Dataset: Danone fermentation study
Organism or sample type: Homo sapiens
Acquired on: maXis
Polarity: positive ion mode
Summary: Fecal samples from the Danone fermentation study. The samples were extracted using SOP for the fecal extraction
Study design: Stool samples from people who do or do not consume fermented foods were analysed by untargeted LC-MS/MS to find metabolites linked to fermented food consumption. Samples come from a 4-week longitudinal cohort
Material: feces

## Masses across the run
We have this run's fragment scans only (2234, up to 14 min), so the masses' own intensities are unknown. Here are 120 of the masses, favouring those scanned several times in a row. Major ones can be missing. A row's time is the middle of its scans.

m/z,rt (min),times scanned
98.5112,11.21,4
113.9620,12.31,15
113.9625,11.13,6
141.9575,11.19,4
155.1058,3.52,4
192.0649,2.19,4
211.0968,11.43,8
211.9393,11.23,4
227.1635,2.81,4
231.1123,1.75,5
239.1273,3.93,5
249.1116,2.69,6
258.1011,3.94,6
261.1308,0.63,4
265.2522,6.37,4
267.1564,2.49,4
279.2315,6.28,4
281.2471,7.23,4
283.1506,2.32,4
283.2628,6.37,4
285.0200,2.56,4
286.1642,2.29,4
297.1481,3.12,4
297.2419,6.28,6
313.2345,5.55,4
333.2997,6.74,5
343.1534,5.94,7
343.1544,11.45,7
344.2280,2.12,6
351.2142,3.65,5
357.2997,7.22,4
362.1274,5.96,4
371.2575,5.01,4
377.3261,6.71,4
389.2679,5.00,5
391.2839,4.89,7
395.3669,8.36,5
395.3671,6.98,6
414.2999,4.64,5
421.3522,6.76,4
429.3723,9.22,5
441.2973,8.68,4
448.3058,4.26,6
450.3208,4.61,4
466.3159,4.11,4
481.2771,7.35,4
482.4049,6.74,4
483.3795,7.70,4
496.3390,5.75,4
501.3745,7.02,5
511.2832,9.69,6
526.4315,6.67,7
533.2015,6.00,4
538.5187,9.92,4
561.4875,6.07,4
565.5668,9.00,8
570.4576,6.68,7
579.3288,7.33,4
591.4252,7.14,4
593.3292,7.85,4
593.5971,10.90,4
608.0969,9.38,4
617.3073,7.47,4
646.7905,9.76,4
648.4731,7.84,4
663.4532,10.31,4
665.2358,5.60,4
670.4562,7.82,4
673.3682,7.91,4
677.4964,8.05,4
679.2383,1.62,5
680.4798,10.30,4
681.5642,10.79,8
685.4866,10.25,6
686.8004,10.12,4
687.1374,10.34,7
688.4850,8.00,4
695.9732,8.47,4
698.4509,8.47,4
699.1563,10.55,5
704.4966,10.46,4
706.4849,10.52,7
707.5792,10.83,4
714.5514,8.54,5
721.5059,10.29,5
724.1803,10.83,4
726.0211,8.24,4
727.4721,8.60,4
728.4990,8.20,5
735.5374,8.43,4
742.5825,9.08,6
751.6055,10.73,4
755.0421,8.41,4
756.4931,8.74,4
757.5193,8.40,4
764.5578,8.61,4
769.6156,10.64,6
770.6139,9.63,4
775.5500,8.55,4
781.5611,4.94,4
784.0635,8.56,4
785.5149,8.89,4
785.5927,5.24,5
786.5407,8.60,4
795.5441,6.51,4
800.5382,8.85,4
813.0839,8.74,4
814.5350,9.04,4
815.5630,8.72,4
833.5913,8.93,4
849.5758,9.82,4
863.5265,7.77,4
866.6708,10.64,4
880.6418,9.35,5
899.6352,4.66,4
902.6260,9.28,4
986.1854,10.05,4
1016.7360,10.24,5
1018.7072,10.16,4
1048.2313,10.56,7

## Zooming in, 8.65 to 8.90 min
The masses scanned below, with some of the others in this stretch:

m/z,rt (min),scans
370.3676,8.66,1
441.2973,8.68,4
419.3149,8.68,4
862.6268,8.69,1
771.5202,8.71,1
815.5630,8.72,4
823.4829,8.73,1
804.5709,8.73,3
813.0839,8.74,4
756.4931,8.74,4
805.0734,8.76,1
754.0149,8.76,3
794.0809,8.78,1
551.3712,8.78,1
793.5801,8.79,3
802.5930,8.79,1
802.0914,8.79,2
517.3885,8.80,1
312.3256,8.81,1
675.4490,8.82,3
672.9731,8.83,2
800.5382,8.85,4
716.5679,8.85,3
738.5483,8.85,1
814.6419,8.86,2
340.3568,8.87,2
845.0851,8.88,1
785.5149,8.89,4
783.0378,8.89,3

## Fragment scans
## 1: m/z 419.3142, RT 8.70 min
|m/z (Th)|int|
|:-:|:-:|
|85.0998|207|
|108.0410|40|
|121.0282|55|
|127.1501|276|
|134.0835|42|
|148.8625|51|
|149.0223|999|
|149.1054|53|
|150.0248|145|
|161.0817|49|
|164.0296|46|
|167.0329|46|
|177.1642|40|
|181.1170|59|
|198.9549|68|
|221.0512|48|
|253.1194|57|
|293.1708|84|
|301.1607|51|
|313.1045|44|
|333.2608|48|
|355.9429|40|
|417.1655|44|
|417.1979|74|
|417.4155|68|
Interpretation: Peaks explained: 167.0329 C8H7O4+, 149.0223 C8H5O3+, 121.0282 C7H5O2+, 85.0998 C6H13+. Ion C26H43O4+, likely [M+H]+ of C26H42O4; structure open. Confidence 0.90. Likely class: Benzene and substituted derivatives.
Chance of each structure for C26H42O4 [M+H]+:
  Diisononyl phthalate, CC(C)CCCCCCOC(=O)c1ccccc1C(=O)OCCCCCCC(C)C (0.07)
  Dinonyl phthalate, CCCCCCCCCOC(=O)c1ccccc1C(=O)OCCCCCCCCC (0.05)
  Octyl decyl phthalate, CCCCCCCCCCOC(=O)c1ccccc1C(=O)OCCCCCCCC (0.05)
  none of these (0.83)

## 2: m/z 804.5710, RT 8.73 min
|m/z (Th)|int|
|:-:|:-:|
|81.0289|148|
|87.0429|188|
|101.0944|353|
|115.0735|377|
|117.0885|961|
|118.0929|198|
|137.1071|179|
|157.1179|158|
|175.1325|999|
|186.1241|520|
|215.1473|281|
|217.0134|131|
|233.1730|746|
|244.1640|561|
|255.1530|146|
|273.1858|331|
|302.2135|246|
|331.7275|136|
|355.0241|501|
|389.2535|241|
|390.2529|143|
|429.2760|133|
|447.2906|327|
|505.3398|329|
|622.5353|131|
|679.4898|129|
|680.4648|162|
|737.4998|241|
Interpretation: Fragments with one fitting formula: 137.1071 C8H13N2+, 87.0429 C4H7O2+.

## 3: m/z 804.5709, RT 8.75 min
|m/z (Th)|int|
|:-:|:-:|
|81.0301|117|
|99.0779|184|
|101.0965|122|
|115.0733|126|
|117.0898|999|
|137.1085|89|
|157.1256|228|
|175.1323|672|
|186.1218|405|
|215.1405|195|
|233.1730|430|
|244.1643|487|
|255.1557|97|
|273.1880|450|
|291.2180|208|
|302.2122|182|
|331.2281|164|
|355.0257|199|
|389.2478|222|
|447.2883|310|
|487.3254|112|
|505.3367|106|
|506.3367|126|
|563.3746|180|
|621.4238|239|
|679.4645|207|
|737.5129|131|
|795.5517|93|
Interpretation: No annotation.

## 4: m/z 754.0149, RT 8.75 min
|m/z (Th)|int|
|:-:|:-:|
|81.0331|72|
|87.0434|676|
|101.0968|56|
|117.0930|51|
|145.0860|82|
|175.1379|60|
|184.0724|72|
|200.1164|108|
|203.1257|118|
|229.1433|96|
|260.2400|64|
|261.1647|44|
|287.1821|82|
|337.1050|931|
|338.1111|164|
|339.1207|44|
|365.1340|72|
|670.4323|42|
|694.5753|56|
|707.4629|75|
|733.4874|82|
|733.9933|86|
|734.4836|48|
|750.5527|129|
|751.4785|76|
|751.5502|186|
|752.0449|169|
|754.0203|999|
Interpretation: Fragments with one fitting formula: 87.0434 C4H7O2+, 81.0331 C5H5O+.

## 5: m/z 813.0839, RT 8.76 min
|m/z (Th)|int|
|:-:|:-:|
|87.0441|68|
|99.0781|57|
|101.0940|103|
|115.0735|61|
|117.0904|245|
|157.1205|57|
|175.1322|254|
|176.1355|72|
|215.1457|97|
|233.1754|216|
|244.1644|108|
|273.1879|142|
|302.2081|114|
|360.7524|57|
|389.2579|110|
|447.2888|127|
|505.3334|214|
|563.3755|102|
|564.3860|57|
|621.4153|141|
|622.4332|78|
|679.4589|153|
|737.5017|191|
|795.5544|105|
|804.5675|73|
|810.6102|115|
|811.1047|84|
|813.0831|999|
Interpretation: Fragments with one fitting formula: 117.0904 C6H13O2+, 87.0441 C4H7O2+.

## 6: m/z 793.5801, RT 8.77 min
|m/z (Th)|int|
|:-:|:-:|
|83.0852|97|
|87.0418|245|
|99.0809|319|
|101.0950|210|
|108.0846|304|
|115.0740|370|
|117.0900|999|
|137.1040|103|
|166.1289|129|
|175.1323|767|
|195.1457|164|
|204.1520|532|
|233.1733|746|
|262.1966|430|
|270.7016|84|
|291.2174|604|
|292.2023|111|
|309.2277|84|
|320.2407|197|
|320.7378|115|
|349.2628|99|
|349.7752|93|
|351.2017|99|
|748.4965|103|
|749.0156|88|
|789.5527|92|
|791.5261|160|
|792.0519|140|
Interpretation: Fragments with one fitting formula: 83.0852 C6H11+.

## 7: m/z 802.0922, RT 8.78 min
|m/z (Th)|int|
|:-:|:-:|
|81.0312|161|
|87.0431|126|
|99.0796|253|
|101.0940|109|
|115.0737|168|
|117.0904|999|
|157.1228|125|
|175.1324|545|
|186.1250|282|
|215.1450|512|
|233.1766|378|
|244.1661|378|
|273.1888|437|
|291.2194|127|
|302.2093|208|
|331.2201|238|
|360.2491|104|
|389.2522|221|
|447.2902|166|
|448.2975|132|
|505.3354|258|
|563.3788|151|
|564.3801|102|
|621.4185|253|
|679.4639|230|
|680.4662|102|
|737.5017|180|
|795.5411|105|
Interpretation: Fragments with one fitting formula: 117.0904 C6H13O2+, 87.0431 C4H7O2+.

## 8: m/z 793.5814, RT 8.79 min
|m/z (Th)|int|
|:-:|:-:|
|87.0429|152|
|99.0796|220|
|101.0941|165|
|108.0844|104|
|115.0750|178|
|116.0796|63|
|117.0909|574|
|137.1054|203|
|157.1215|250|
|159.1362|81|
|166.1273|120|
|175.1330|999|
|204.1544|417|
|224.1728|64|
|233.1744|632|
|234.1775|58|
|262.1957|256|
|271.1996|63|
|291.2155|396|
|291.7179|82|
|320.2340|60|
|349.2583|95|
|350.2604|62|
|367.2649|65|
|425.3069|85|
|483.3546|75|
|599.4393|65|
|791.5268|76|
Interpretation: Fragments with one fitting formula: 157.1215 C9H17O2+, 117.0909 C6H13O2+, 115.0750 C6H11O2+, 87.0429 C4H7O2+.

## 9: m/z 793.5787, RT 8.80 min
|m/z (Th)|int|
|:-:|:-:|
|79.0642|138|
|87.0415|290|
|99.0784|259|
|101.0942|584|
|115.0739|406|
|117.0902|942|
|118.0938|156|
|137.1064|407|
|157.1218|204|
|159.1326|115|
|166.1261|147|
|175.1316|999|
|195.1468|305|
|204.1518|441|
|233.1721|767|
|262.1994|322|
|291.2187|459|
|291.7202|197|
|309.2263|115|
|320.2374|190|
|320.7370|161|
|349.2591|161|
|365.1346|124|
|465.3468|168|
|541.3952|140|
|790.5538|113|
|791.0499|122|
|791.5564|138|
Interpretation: Fragments with one fitting formula: 157.1218 C9H17O2+, 137.1064 C8H13N2+, 117.0902 C6H13O2+.

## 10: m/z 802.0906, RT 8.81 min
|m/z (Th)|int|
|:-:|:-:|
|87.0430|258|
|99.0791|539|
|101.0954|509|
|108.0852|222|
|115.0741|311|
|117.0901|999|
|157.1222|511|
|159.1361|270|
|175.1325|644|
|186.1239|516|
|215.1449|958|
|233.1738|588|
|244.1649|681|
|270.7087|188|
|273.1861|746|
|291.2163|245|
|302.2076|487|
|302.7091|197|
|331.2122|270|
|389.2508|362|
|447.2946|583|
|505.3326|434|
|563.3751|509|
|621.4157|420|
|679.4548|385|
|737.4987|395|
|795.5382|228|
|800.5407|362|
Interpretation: Fragments with one fitting formula: 157.1222 C9H17O2+, 101.0954 C6H13O+, 87.0430 C4H7O2+.

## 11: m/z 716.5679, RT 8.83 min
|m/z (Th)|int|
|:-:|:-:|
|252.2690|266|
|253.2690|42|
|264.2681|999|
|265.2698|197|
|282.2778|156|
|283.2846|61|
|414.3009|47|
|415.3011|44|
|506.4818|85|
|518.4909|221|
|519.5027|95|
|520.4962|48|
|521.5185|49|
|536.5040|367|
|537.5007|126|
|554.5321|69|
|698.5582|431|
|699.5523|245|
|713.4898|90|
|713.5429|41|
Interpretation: Mass differences fit C6H12O6 to 536.5040. Ion formula C40H78NO9+; adduct and structure open. This scan alone may not settle the call.

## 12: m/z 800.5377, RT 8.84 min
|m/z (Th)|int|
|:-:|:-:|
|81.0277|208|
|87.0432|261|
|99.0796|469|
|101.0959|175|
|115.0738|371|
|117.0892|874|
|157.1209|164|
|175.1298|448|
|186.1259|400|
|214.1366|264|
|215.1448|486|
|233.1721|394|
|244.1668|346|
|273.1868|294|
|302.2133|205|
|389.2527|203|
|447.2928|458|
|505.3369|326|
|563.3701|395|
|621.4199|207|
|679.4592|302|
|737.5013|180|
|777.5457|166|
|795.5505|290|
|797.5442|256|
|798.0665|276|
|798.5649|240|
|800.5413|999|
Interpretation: Fragments with one fitting formula: 101.0959 C6H13O+, 87.0432 C4H7O2+.

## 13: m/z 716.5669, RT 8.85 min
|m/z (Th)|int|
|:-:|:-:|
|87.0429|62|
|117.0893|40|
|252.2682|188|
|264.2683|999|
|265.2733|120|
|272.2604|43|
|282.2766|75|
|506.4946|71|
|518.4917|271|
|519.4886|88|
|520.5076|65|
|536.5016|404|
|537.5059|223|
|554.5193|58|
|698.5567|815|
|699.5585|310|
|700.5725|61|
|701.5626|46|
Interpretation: Mass differences fit C6H12O6 to 536.5016. Assigned ions: 536.5016 C34H66NO3+, 518.4917 C34H64NO2+, 264.2683 C18H34N+. Probably HexCer 34:1;O3, C40H77NO9, as [M+H]+. Confidence 0.71.

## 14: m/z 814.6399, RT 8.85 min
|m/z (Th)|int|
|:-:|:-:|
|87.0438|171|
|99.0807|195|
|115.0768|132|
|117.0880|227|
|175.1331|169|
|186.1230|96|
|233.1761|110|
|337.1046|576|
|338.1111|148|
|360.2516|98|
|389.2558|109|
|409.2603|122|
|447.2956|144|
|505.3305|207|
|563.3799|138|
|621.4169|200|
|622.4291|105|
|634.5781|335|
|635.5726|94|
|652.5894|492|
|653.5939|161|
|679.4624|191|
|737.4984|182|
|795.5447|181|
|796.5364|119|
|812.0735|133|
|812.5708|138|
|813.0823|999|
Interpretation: Ion formula probably C46H88NO10+. This scan alone may not settle the call.

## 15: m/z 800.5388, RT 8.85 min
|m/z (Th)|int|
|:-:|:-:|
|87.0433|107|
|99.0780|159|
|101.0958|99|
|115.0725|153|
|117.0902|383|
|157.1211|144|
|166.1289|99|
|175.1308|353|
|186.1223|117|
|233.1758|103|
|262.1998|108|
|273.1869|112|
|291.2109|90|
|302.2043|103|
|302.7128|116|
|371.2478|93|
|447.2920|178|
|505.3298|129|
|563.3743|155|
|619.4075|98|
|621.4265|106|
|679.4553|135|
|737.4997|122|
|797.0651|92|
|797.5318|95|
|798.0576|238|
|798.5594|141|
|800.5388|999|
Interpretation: Ion formula probably C43H79NO10P+. This scan alone may not settle the call.

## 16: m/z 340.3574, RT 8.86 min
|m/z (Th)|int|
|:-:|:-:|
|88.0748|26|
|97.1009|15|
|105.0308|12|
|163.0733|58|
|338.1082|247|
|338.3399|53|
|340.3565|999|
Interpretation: Ion formula probably C22H46NO+.

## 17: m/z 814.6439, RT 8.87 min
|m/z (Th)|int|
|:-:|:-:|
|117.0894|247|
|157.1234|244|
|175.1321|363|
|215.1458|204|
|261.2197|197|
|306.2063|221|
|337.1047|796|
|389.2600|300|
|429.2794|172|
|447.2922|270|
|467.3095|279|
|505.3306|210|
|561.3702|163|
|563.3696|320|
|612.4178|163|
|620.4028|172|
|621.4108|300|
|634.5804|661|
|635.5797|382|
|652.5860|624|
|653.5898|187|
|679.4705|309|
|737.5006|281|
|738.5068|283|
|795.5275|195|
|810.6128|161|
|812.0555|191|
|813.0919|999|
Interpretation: Mass differences fit C6H10O5 to 652.5860, C6H12O6 to 634.5804. Ion formula probably C46H88NO10+. This scan alone may not settle the call.

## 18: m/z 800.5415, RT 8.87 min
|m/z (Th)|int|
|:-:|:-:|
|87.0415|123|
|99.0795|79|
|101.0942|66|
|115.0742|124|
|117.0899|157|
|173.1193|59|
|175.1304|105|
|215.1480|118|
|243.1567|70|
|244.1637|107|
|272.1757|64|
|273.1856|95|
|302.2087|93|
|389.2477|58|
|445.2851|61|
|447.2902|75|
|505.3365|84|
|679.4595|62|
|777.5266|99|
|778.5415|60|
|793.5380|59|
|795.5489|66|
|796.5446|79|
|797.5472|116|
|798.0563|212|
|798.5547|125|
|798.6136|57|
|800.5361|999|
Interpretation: Ion formula probably C43H79NO10P+. This scan alone may not settle the call.

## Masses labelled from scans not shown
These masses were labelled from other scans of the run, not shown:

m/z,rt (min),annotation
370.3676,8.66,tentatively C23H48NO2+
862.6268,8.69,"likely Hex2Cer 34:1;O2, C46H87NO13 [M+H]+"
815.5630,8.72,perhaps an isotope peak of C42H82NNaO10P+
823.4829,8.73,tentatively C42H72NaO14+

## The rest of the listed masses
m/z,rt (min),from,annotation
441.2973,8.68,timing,probably [M+Na]+ of the molecule that gives 419.3149 (C26H42O4)
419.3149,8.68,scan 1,probably C26H42O4 [M+H]+
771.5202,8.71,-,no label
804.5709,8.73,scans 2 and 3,no label
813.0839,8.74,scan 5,no label
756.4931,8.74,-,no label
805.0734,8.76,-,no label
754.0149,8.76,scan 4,no label
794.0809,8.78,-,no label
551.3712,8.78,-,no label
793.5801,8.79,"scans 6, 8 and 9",no label
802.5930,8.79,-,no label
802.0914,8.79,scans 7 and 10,no label
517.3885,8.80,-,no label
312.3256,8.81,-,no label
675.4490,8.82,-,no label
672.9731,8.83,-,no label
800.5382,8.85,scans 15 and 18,tentatively C43H79NO10P+
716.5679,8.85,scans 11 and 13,"likely HexCer 34:1;O3, C40H77NO9 [M+H]+"
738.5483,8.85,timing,probably [M+Na]+ of the molecule that gives 716.5679 (likely HexCer 34:1;O3)
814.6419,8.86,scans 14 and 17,tentatively C46H88NO10+
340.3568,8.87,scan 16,tentatively C22H46NO+
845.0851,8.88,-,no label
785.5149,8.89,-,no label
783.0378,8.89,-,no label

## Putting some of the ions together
- At 8.68 min, 2 masses probably come from one molecule, C26H42O4: 419.3149 [M+H]+ and 441.2973 [M+Na]+.
- At 8.85 min, 2 masses probably come from one molecule, likely HexCer 34:1;O3 (C40H77NO9): 716.5679 [M+H]+ and 738.5483 [M+Na]+.